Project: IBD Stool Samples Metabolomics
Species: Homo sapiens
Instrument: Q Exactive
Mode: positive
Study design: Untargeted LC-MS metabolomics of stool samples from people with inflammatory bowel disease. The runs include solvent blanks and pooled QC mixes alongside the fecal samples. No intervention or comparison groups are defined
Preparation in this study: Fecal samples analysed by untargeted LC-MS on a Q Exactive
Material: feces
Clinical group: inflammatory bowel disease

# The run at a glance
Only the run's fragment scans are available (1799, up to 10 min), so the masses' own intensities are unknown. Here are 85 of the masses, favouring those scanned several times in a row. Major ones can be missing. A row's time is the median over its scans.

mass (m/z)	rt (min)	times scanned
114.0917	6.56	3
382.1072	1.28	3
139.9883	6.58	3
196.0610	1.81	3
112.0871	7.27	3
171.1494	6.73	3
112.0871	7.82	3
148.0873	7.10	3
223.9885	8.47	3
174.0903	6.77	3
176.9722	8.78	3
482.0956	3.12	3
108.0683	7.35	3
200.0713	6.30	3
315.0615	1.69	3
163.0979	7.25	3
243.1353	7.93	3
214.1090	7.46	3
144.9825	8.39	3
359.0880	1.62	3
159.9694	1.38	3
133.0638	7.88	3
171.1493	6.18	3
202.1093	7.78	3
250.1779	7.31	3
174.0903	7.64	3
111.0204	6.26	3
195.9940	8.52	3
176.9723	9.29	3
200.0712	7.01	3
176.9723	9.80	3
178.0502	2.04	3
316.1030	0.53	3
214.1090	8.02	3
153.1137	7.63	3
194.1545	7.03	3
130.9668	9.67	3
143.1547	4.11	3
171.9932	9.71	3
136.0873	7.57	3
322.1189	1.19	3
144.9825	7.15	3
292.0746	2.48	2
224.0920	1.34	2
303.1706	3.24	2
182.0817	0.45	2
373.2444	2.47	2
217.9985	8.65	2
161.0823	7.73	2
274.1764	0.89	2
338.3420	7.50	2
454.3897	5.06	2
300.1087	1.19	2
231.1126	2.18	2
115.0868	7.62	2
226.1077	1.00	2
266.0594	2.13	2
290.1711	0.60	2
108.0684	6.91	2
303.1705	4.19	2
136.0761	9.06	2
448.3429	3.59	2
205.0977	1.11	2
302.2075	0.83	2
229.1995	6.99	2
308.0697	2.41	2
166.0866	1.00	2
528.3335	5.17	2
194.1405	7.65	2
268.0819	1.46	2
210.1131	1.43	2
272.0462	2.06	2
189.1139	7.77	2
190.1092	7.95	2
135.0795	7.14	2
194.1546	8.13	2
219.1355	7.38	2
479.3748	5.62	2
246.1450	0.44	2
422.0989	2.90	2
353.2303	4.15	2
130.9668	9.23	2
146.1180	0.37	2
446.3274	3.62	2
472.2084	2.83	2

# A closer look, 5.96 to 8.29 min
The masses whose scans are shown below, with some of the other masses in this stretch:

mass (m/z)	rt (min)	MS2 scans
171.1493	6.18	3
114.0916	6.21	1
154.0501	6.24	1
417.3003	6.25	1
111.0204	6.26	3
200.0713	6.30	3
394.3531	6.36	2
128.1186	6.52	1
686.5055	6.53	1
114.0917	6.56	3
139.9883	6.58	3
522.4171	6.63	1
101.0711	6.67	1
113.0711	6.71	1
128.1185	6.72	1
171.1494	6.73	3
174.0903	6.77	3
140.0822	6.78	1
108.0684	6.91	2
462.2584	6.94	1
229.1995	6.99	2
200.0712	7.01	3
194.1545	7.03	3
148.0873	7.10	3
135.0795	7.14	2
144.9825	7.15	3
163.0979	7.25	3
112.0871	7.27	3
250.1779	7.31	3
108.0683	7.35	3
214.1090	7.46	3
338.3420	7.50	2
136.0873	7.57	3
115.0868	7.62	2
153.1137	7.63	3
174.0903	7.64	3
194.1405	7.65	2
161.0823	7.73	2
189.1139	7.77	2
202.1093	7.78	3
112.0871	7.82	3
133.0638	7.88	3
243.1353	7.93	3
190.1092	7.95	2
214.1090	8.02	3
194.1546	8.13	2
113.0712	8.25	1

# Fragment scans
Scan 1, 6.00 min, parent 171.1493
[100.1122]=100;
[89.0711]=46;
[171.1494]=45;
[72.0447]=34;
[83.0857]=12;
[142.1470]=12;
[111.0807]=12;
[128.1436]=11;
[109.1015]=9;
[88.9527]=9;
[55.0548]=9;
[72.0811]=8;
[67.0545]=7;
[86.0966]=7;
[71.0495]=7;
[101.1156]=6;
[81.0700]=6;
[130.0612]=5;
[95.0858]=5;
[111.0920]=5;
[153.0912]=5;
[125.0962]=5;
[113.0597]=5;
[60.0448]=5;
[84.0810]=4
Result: Likely formula C9H18N2O ([M+H]+, ion C9H19N2O+).
Candidates for C9H18N2O [M+H]+, with the chance of each:
  4% 3-amino-N-cyclohexylpropanamide, NCCC(=O)NC1CCCCC1
  4% 1-Cyclohexyl-3-ethylurea, CCNC(=O)NC1CCCCC1
  3% 2-amino-N-cyclohexylpropanamide, CC(N)C(=O)NC1CCCCC1
  89% none of these
Peak formulas, by exact mass:
  m/z 55.0548 C4H7+ (C5H12N2O lost)
  m/z 60.0448 C2H6NO+ (C7H13N lost)
  m/z 67.0545 C5H7+ (C4H12N2O lost)
  m/z 71.0495 C4H7O+ (C5H12N2 lost)
  m/z 72.0447 C3H6NO+ (C6H13N lost)
  m/z 72.0811 C4H10N+ (C5H9NO lost)
  m/z 81.0700 C6H9+ (C3H10N2O lost)
  m/z 83.0857 C6H11+ (C3H8N2O lost)
  m/z 84.0810 C5H10N+ (C4H9NO lost)
  m/z 86.0966 C5H12N+ (C4H7NO lost)
  m/z 89.0711 C3H9N2O+ (C6H10 lost)
  m/z 95.0858 C7H11+ (C2H8N2O lost)
  m/z 100.1122 C6H14N+ (C3H5NO lost)
  m/z 109.1015 C8H13+ (CH6N2O lost)
  m/z 111.0807 C7H11O+ (C2H8N2 lost)
  m/z 111.0920 C6H11N2+ (C3H8O lost)
  m/z 125.0962 C8H13O+ (CH6N2 lost)
  m/z 128.1436 C8H18N+ (HNCO lost)
  m/z 171.1494 precursor

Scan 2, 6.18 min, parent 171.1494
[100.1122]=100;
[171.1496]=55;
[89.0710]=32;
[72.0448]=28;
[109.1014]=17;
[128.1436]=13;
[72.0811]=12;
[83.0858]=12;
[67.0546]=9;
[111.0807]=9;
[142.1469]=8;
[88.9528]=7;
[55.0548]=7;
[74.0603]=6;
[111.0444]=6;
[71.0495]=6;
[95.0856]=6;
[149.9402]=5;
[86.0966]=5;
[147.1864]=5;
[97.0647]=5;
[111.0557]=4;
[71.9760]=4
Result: Likely formula C9H18N2O ([M+H]+, ion C9H19N2O+).
Candidates for C9H18N2O [M+H]+, with the chance of each:
  4% 3-amino-N-cyclohexylpropanamide, NCCC(=O)NC1CCCCC1
  4% 1-Cyclohexyl-3-ethylurea, CCNC(=O)NC1CCCCC1
  3% 2-amino-N-cyclohexylpropanamide, CC(N)C(=O)NC1CCCCC1
  89% none of these
Peak formulas, by exact mass:
  m/z 55.0548 C4H7+ (C5H12N2O lost)
  m/z 67.0546 C5H7+ (C4H12N2O lost)
  m/z 71.0495 C4H7O+ (C5H12N2 lost)
  m/z 72.0448 C3H6NO+ (C6H13N lost)
  m/z 72.0811 C4H10N+ (C5H9NO lost)
  m/z 74.0603 C3H8NO+ (C6H11N lost)
  m/z 83.0858 C6H11+ (C3H8N2O lost)
  m/z 86.0966 C5H12N+ (C4H7NO lost)
  m/z 89.0710 C3H9N2O+ (C6H10 lost)
  m/z 95.0856 C7H11+ (C2H8N2O lost)
  m/z 97.0647 C6H9O+ (C3H10N2 lost)
  m/z 100.1122 C6H14N+ (C3H5NO lost)
  m/z 109.1014 C8H13+ (CH6N2O lost)
  m/z 111.0807 C7H11O+ (C2H8N2 lost)
  m/z 128.1436 C8H18N+ (HNCO lost)
  m/z 171.1496 precursor

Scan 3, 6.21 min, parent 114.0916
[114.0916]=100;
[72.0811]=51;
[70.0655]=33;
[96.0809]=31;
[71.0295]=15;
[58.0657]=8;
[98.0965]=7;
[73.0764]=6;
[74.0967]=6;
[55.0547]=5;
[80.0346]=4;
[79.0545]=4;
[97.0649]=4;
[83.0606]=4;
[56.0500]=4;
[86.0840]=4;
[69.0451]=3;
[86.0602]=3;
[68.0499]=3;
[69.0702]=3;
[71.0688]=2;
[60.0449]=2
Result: The ion is C6H12NO+.
Peak formulas, by exact mass:
  m/z 55.0547 C4H7+ (C2H5NO lost)
  m/z 56.0500 C3H6N+ (C3H6O lost)
  m/z 58.0657 C3H8N+ (C3H4O lost)
  m/z 60.0449 C2H6NO+ (C4H6 lost)
  m/z 68.0499 C4H6N+ (C2H6O lost)
  m/z 69.0702 C5H9+ (CH3NO lost)
  m/z 70.0655 C4H8N+ (C2H4O lost)
  m/z 72.0811 C4H10N+ (C2H2O lost)
  m/z 79.0545 C6H7+ (H2O + NH3 lost)
  m/z 86.0602 C4H8NO+ (C2H4 lost)
  m/z 96.0809 C6H10N+ (H2O lost)
  m/z 97.0649 C6H9O+ (NH3 lost)
  m/z 114.0916 precursor

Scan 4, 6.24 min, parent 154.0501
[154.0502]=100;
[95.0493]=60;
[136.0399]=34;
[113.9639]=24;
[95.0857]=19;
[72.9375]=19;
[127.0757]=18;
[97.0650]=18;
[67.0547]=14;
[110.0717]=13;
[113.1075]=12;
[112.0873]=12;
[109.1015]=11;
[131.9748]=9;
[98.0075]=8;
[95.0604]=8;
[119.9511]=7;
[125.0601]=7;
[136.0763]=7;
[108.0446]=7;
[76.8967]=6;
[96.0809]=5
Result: Likely formula C7H7NO3 ([M+H]+, ion C7H8NO3+).

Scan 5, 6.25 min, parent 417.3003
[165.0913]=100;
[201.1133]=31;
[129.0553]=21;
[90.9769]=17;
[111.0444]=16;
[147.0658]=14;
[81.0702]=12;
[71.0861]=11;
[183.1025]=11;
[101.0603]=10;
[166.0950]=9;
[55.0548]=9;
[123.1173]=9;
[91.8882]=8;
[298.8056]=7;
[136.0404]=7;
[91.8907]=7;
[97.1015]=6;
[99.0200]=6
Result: Likely formula C26H40O4 ([M+H]+, ion C26H41O4+). Likely class: Prenol lipids.
Peak formulas, by exact mass:
  m/z 55.0548 C4H7+
  m/z 71.0861 C5H11+
  m/z 81.0702 C6H9+
  m/z 97.1015 C7H13+
  m/z 101.0603 C5H9O2+
  m/z 111.0444 C6H7O2+
  m/z 123.1173 C9H15+
  m/z 129.0553 C6H9O3+
  m/z 147.0658 C6H11O4+
  m/z 165.0913 C10H13O2+
  m/z 183.1025 C10H15O3+
  m/z 201.1133 C10H17O4+

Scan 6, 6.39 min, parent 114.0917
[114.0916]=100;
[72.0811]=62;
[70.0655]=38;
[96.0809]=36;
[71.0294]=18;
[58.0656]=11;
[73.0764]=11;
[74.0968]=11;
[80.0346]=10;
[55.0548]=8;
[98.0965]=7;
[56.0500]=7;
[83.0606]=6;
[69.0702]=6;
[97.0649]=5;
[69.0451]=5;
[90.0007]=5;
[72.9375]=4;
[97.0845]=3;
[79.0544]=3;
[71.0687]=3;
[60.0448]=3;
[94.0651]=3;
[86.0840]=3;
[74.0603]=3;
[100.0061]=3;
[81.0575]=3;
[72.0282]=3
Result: The ion is C6H12NO+.
Peak formulas, by exact mass:
  m/z 55.0548 C4H7+ (C2H5NO lost)
  m/z 56.0500 C3H6N+ (C3H6O lost)
  m/z 58.0656 C3H8N+ (C3H4O lost)
  m/z 60.0448 C2H6NO+ (C4H6 lost)
  m/z 69.0702 C5H9+ (CH3NO lost)
  m/z 70.0655 C4H8N+ (C2H4O lost)
  m/z 72.0811 C4H10N+ (C2H2O lost)
  m/z 74.0603 C3H8NO+ (C3H4 lost)
  m/z 79.0544 C6H7+ (H2O + NH3 lost)
  m/z 96.0809 C6H10N+ (H2O lost)
  m/z 97.0649 C6H9O+ (NH3 lost)
  m/z 114.0916 precursor

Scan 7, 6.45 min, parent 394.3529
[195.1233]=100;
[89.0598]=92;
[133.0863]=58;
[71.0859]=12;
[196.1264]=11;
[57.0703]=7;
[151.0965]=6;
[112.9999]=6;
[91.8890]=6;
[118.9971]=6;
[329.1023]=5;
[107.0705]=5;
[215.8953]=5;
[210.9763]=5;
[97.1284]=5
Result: Likely formula C21H44O5 ([M+NH4]+, ion C21H48NO5+). Likely class: Organooxygen compounds.
Candidates for C21H44O5 [M+NH4]+, with the chance of each:
  13% 2-[2-[2-(2-tridecoxyethoxy)ethoxy]ethoxy]ethanol, CCCCCCCCCCCCCOCCOCCOCCOCCO
  6% 2-[2-[2-(2-tridecan-7-yloxyethoxy)ethoxy]ethoxy]ethanol, CCCCCCC(CCCCCC)OCCOCCOCCOCCO
  4% CCCCCCCCCCCC(C)OCCOCCOCCOCCO (in silico)
  77% none of these
Peak formulas, by exact mass:
  m/z 57.0703 C4H9+
  m/z 71.0859 C5H11+
  m/z 107.0705 C4H11O3+
  m/z 151.0965 C6H15O4+
  m/z 195.1233 C8H19O5+ (C13H29N lost)

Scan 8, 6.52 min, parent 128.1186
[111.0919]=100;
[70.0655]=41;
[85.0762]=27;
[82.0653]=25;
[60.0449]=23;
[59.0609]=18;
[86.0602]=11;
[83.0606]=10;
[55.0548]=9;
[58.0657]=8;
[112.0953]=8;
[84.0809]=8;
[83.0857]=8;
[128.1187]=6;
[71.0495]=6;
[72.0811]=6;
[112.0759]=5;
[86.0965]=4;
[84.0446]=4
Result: The ion is C6H14N3+.
Candidates for C6H13N3 [M+H]+, with the chance of each:
  10% 2-(2-methyl-4,5-dihydroimidazol-1-yl)ethanamine, CC1=NCCN1CCN
  90% none of these
Peak formulas, by exact mass:
  m/z 55.0548 C4H7+ (C2H7N3 lost)
  m/z 58.0657 C3H8N+ (C3H6N2 lost)
  m/z 59.0609 C2H7N2+ (C4H7N lost)
  m/z 70.0655 C4H8N+ (C2H6N2 lost)
  m/z 72.0811 C4H10N+ (C2H4N2 lost)
  m/z 82.0653 C5H8N+ (CH6N2 lost)
  m/z 83.0606 C4H7N2+ (C2H7N lost)
  m/z 84.0809 C5H10N+ (CH4N2 lost)
  m/z 85.0762 C4H9N2+ (C2H5N lost)
  m/z 86.0965 C5H12N+ (CH2N2 lost)
  m/z 111.0919 C6H11N2+ (NH3 lost)
  m/z 128.1187 precursor

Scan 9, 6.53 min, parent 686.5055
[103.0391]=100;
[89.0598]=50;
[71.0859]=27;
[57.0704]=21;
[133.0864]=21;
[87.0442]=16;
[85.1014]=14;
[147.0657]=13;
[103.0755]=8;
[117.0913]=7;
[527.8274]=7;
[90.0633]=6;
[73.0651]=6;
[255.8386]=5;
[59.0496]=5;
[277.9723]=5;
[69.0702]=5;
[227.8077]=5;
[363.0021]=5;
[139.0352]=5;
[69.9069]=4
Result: Tentatively CCCCCCCCCCCCCCOCCOCCOCCOCCOCCOCCOCCOCCOCCOCC(=O)O or a related isomer (C34H68O12, [M+NH4]+).
Peak formulas, by exact mass:
  m/z 57.0704 C4H9+
  m/z 59.0496 C3H7O+
  m/z 69.0702 C5H9+
  m/z 71.0859 C5H11+
  m/z 73.0651 C4H9O+
  m/z 85.1014 C6H13+
  m/z 87.0442 C4H7O2+
  m/z 89.0598 C4H9O2+
  m/z 103.0391 C4H7O3+
  m/z 103.0755 C5H11O2+
  m/z 117.0913 C6H13O2+
  m/z 133.0864 C6H13O3+
  m/z 147.0657 C6H11O4+

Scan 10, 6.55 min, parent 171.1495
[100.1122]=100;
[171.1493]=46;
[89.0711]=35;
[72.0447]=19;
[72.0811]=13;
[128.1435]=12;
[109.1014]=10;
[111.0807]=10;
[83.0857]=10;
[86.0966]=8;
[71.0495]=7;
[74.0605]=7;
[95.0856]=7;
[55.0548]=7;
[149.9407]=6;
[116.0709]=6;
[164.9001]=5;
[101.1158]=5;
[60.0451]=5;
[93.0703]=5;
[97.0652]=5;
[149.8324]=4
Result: Likely formula C9H18N2O ([M+H]+, ion C9H19N2O+).
Candidates for C9H18N2O [M+H]+, with the chance of each:
  4% 3-amino-N-cyclohexylpropanamide, NCCC(=O)NC1CCCCC1
  4% 1-Cyclohexyl-3-ethylurea, CCNC(=O)NC1CCCCC1
  3% 2-amino-N-cyclohexylpropanamide, CC(N)C(=O)NC1CCCCC1
  89% none of these
Peak formulas, by exact mass:
  m/z 55.0548 C4H7+ (C5H12N2O lost)
  m/z 60.0451 C2H6NO+ (C7H13N lost)
  m/z 71.0495 C4H7O+ (C5H12N2 lost)
  m/z 72.0447 C3H6NO+ (C6H13N lost)
  m/z 72.0811 C4H10N+ (C5H9NO lost)
  m/z 74.0605 C3H8NO+ (C6H11N lost)
  m/z 83.0857 C6H11+ (C3H8N2O lost)
  m/z 86.0966 C5H12N+ (C4H7NO lost)
  m/z 89.0711 C3H9N2O+ (C6H10 lost)
  m/z 93.0703 C7H9+
  m/z 95.0856 C7H11+ (C2H8N2O lost)
  m/z 97.0652 C6H9O+ (C3H10N2 lost)
  m/z 100.1122 C6H14N+ (C3H5NO lost)
  m/z 109.1014 C8H13+ (CH6N2O lost)
  m/z 111.0807 C7H11O+ (C2H8N2 lost)
  m/z 128.1435 C8H18N+ (HNCO lost)
  m/z 171.1493 precursor

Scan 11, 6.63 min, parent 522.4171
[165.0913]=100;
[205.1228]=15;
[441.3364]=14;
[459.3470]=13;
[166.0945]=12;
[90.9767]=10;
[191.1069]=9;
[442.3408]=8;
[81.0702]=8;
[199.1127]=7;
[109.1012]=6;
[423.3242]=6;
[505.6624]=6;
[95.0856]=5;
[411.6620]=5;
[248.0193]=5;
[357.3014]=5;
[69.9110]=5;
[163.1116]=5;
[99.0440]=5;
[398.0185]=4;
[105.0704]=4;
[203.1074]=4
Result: Fragments with one fitting formula: 165.0913 C10H13O2+, 109.1012 C8H13+, 95.0856 C7H11+, 81.0702 C6H9+. Formula candidates: C31H56NO5+ 0.44.

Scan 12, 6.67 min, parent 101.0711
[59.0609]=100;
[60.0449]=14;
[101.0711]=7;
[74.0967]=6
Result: Likely formula C4H8N2O ([M+H]+, ion C4H9N2O+). Likely class: Carboxylic acids and derivatives.
Candidates for C4H8N2O [M+H]+, with the chance of each:
  20% CC(=O)N(C)C=N (in silico)
  80% none of these
Peak formulas, by exact mass:
  m/z 59.0609 C2H7N2+ (C2H2O lost)
  m/z 60.0449 C2H6NO+ (C2H3N lost)
  m/z 101.0711 precursor

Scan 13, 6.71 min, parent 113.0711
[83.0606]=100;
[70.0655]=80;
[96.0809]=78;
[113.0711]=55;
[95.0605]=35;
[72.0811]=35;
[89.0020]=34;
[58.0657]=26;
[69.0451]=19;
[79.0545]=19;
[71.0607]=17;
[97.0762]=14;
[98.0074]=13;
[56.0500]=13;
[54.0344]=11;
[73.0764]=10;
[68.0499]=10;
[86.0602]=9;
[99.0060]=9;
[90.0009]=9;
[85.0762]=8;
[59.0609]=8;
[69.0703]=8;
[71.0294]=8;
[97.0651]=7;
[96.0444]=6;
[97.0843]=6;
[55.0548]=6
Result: Likely formula C5H8N2O ([M+H]+, ion C5H9N2O+).
Peak formulas, by exact mass:
  m/z 54.0344 C3H4N+ (C2H5NO lost)
  m/z 55.0548 C4H7+ (CH2N2O lost)
  m/z 56.0500 C3H6N+ (C2H3NO lost)
  m/z 58.0657 C3H8N+ (C2HNO lost)
  m/z 59.0609 C2H7N2+ (C3H2O lost)
  m/z 68.0499 C4H6N+ (CH3NO lost)
  m/z 69.0451 C3H5N2+ (C2H4O lost)
  m/z 70.0655 C4H8N+ (HNCO lost)
  m/z 71.0607 C3H7N2+ (C2H2O lost)
  m/z 83.0606 C4H7N2+ (CH2O lost)
  m/z 85.0762 C4H9N2+ (CO lost)
  m/z 86.0602 C4H8NO+ (HCN lost)
  m/z 95.0605 C5H7N2+ (H2O lost)
  m/z 96.0444 C5H6NO+ (NH3 lost)
  m/z 113.0711 precursor

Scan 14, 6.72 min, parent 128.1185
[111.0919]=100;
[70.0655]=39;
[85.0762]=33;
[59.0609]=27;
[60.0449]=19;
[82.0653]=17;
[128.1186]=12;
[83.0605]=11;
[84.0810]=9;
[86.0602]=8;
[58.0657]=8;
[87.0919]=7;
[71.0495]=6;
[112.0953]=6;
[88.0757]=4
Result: The ion is C6H14N3+.
Candidates for C6H13N3 [M+H]+, with the chance of each:
  10% 2-(2-methyl-4,5-dihydroimidazol-1-yl)ethanamine, CC1=NCCN1CCN
  90% none of these
Peak formulas, by exact mass:
  m/z 58.0657 C3H8N+ (C3H6N2 lost)
  m/z 59.0609 C2H7N2+ (C4H7N lost)
  m/z 70.0655 C4H8N+ (C2H6N2 lost)
  m/z 82.0653 C5H8N+ (CH6N2 lost)
  m/z 83.0605 C4H7N2+ (C2H7N lost)
  m/z 84.0810 C5H10N+ (CH4N2 lost)
  m/z 85.0762 C4H9N2+ (C2H5N lost)
  m/z 87.0919 C4H11N2+ (C2H3N lost)
  m/z 111.0919 C6H11N2+ (NH3 lost)
  m/z 128.1186 precursor

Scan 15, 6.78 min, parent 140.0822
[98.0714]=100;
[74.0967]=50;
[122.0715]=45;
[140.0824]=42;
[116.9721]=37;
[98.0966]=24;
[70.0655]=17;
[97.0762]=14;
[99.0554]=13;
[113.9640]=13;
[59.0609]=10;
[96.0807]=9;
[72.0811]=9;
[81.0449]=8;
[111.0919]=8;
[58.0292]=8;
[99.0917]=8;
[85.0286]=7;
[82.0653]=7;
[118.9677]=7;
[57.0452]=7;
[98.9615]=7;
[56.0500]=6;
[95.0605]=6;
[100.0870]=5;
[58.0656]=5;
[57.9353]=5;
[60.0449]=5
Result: Likely formula C6H9N3O ([M+H]+, ion C6H10N3O+).
Peak formulas, by exact mass:
  m/z 56.0500 C3H6N+ (C3H4N2O lost)
  m/z 57.0452 C2H5N2+ (C4H5NO lost)
  m/z 58.0292 C2H4NO+ (C4H6N2 lost)
  m/z 58.0656 C3H8N+ (C3H2N2O lost)
  m/z 59.0609 C2H7N2+ (C4H3NO lost)
  m/z 60.0449 C2H6NO+ (C4H4N2 lost)
  m/z 70.0655 C4H8N+ (C2H2N2O lost)
  m/z 72.0811 C4H10N+ (C2N2O lost)
  m/z 81.0449 C4H5N2+ (C2H5NO lost)
  m/z 82.0653 C5H8N+ (CH2N2O lost)
  m/z 95.0605 C5H7N2+ (CH3NO lost)
  m/z 97.0762 C5H9N2+ (HNCO lost)
  m/z 98.0714 C4H8N3+ (C2H2O lost)
  m/z 99.0554 C4H7N2O+ (C2H3N lost)
  m/z 122.0715 C6H8N3+ (H2O lost)
  m/z 140.0824 precursor

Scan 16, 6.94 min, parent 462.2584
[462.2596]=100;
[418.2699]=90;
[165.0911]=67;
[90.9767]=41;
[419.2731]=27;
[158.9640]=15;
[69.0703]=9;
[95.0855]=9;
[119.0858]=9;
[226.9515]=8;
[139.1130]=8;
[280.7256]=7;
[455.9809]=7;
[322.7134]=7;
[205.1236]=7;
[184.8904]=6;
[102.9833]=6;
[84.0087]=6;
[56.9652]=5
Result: Losses from the precursor: CO2 to 418.2699. Fragments with one fitting formula: 119.0858 C9H11+, 95.0855 C7H11+, 84.0087 C3H2NO2+, 69.0703 C5H9+.

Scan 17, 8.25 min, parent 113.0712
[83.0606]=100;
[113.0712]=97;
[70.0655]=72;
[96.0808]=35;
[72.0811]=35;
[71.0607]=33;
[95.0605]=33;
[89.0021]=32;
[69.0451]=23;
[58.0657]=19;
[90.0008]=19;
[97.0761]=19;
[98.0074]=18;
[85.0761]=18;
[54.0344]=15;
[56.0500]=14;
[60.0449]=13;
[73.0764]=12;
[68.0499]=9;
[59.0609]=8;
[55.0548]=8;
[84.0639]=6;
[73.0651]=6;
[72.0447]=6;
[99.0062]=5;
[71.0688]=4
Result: Likely formula C5H8N2O ([M+H]+, ion C5H9N2O+).
Peak formulas, by exact mass:
  m/z 54.0344 C3H4N+ (C2H5NO lost)
  m/z 55.0548 C4H7+ (CH2N2O lost)
  m/z 56.0500 C3H6N+ (C2H3NO lost)
  m/z 58.0657 C3H8N+ (C2HNO lost)
  m/z 59.0609 C2H7N2+ (C3H2O lost)
  m/z 60.0449 C2H6NO+ (C3H3N lost)
  m/z 68.0499 C4H6N+ (CH3NO lost)
  m/z 69.0451 C3H5N2+ (C2H4O lost)
  m/z 70.0655 C4H8N+ (HNCO lost)
  m/z 71.0607 C3H7N2+ (C2H2O lost)
  m/z 72.0447 C3H6NO+ (C2H3N lost)
  m/z 73.0651 C4H9O+ (CN2 lost)
  m/z 83.0606 C4H7N2+ (CH2O lost)
  m/z 85.0761 C4H9N2+ (CO lost)
  m/z 95.0605 C5H7N2+ (H2O lost)
  m/z 113.0712 precursor

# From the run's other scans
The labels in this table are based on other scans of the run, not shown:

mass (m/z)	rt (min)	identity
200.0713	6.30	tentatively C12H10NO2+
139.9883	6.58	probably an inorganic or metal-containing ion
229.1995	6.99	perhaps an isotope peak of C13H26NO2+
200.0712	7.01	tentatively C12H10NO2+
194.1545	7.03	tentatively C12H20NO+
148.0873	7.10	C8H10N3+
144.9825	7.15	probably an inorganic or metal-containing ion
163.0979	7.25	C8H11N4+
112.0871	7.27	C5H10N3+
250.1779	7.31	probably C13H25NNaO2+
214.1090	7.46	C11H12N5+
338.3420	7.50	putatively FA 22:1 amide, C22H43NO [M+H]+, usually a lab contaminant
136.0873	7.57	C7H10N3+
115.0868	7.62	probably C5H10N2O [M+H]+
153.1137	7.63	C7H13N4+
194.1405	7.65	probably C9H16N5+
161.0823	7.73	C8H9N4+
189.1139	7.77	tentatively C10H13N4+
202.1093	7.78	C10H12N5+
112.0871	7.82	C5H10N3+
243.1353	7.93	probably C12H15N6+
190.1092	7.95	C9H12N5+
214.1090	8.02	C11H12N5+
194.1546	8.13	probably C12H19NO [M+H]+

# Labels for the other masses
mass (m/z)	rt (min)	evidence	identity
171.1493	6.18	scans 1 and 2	probably C9H18N2O [M+H]+
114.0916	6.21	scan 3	C6H12NO+
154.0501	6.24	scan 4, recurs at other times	probably C7H7NO3 [M+H]+ (perhaps background, or a peak's tail)
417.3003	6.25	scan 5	probably C26H40O4 [M+H]+
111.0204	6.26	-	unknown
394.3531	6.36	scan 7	probably C21H44O5 [M+NH4]+, in a PEG-type series, so probably a contaminant
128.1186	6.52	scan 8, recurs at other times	C6H14N3+ (perhaps background, or a peak's tail)
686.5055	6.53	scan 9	tentatively CCCCCCCCCCCCCCOCCOCCOCCOCCOCCOCCOCCOCCOCCOCC(=O)O or an isomer, C34H68O12 [M+NH4]+, usually a lab contaminant
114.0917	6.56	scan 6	C6H12NO+
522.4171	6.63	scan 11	unknown
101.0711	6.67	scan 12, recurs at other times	probably C4H8N2O [M+H]+ (perhaps background, or a peak's tail)
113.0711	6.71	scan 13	probably C5H8N2O [M+H]+
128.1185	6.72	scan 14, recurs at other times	C6H14N3+ (perhaps background, or a peak's tail)
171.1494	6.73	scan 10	probably C9H18N2O [M+H]+
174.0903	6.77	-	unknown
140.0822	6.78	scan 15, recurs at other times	probably C6H9N3O [M+H]+ (perhaps background, or a peak's tail)
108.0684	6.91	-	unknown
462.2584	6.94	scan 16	unknown
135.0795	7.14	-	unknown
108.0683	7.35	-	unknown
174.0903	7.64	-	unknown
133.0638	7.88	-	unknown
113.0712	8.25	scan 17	probably C5H8N2O [M+H]+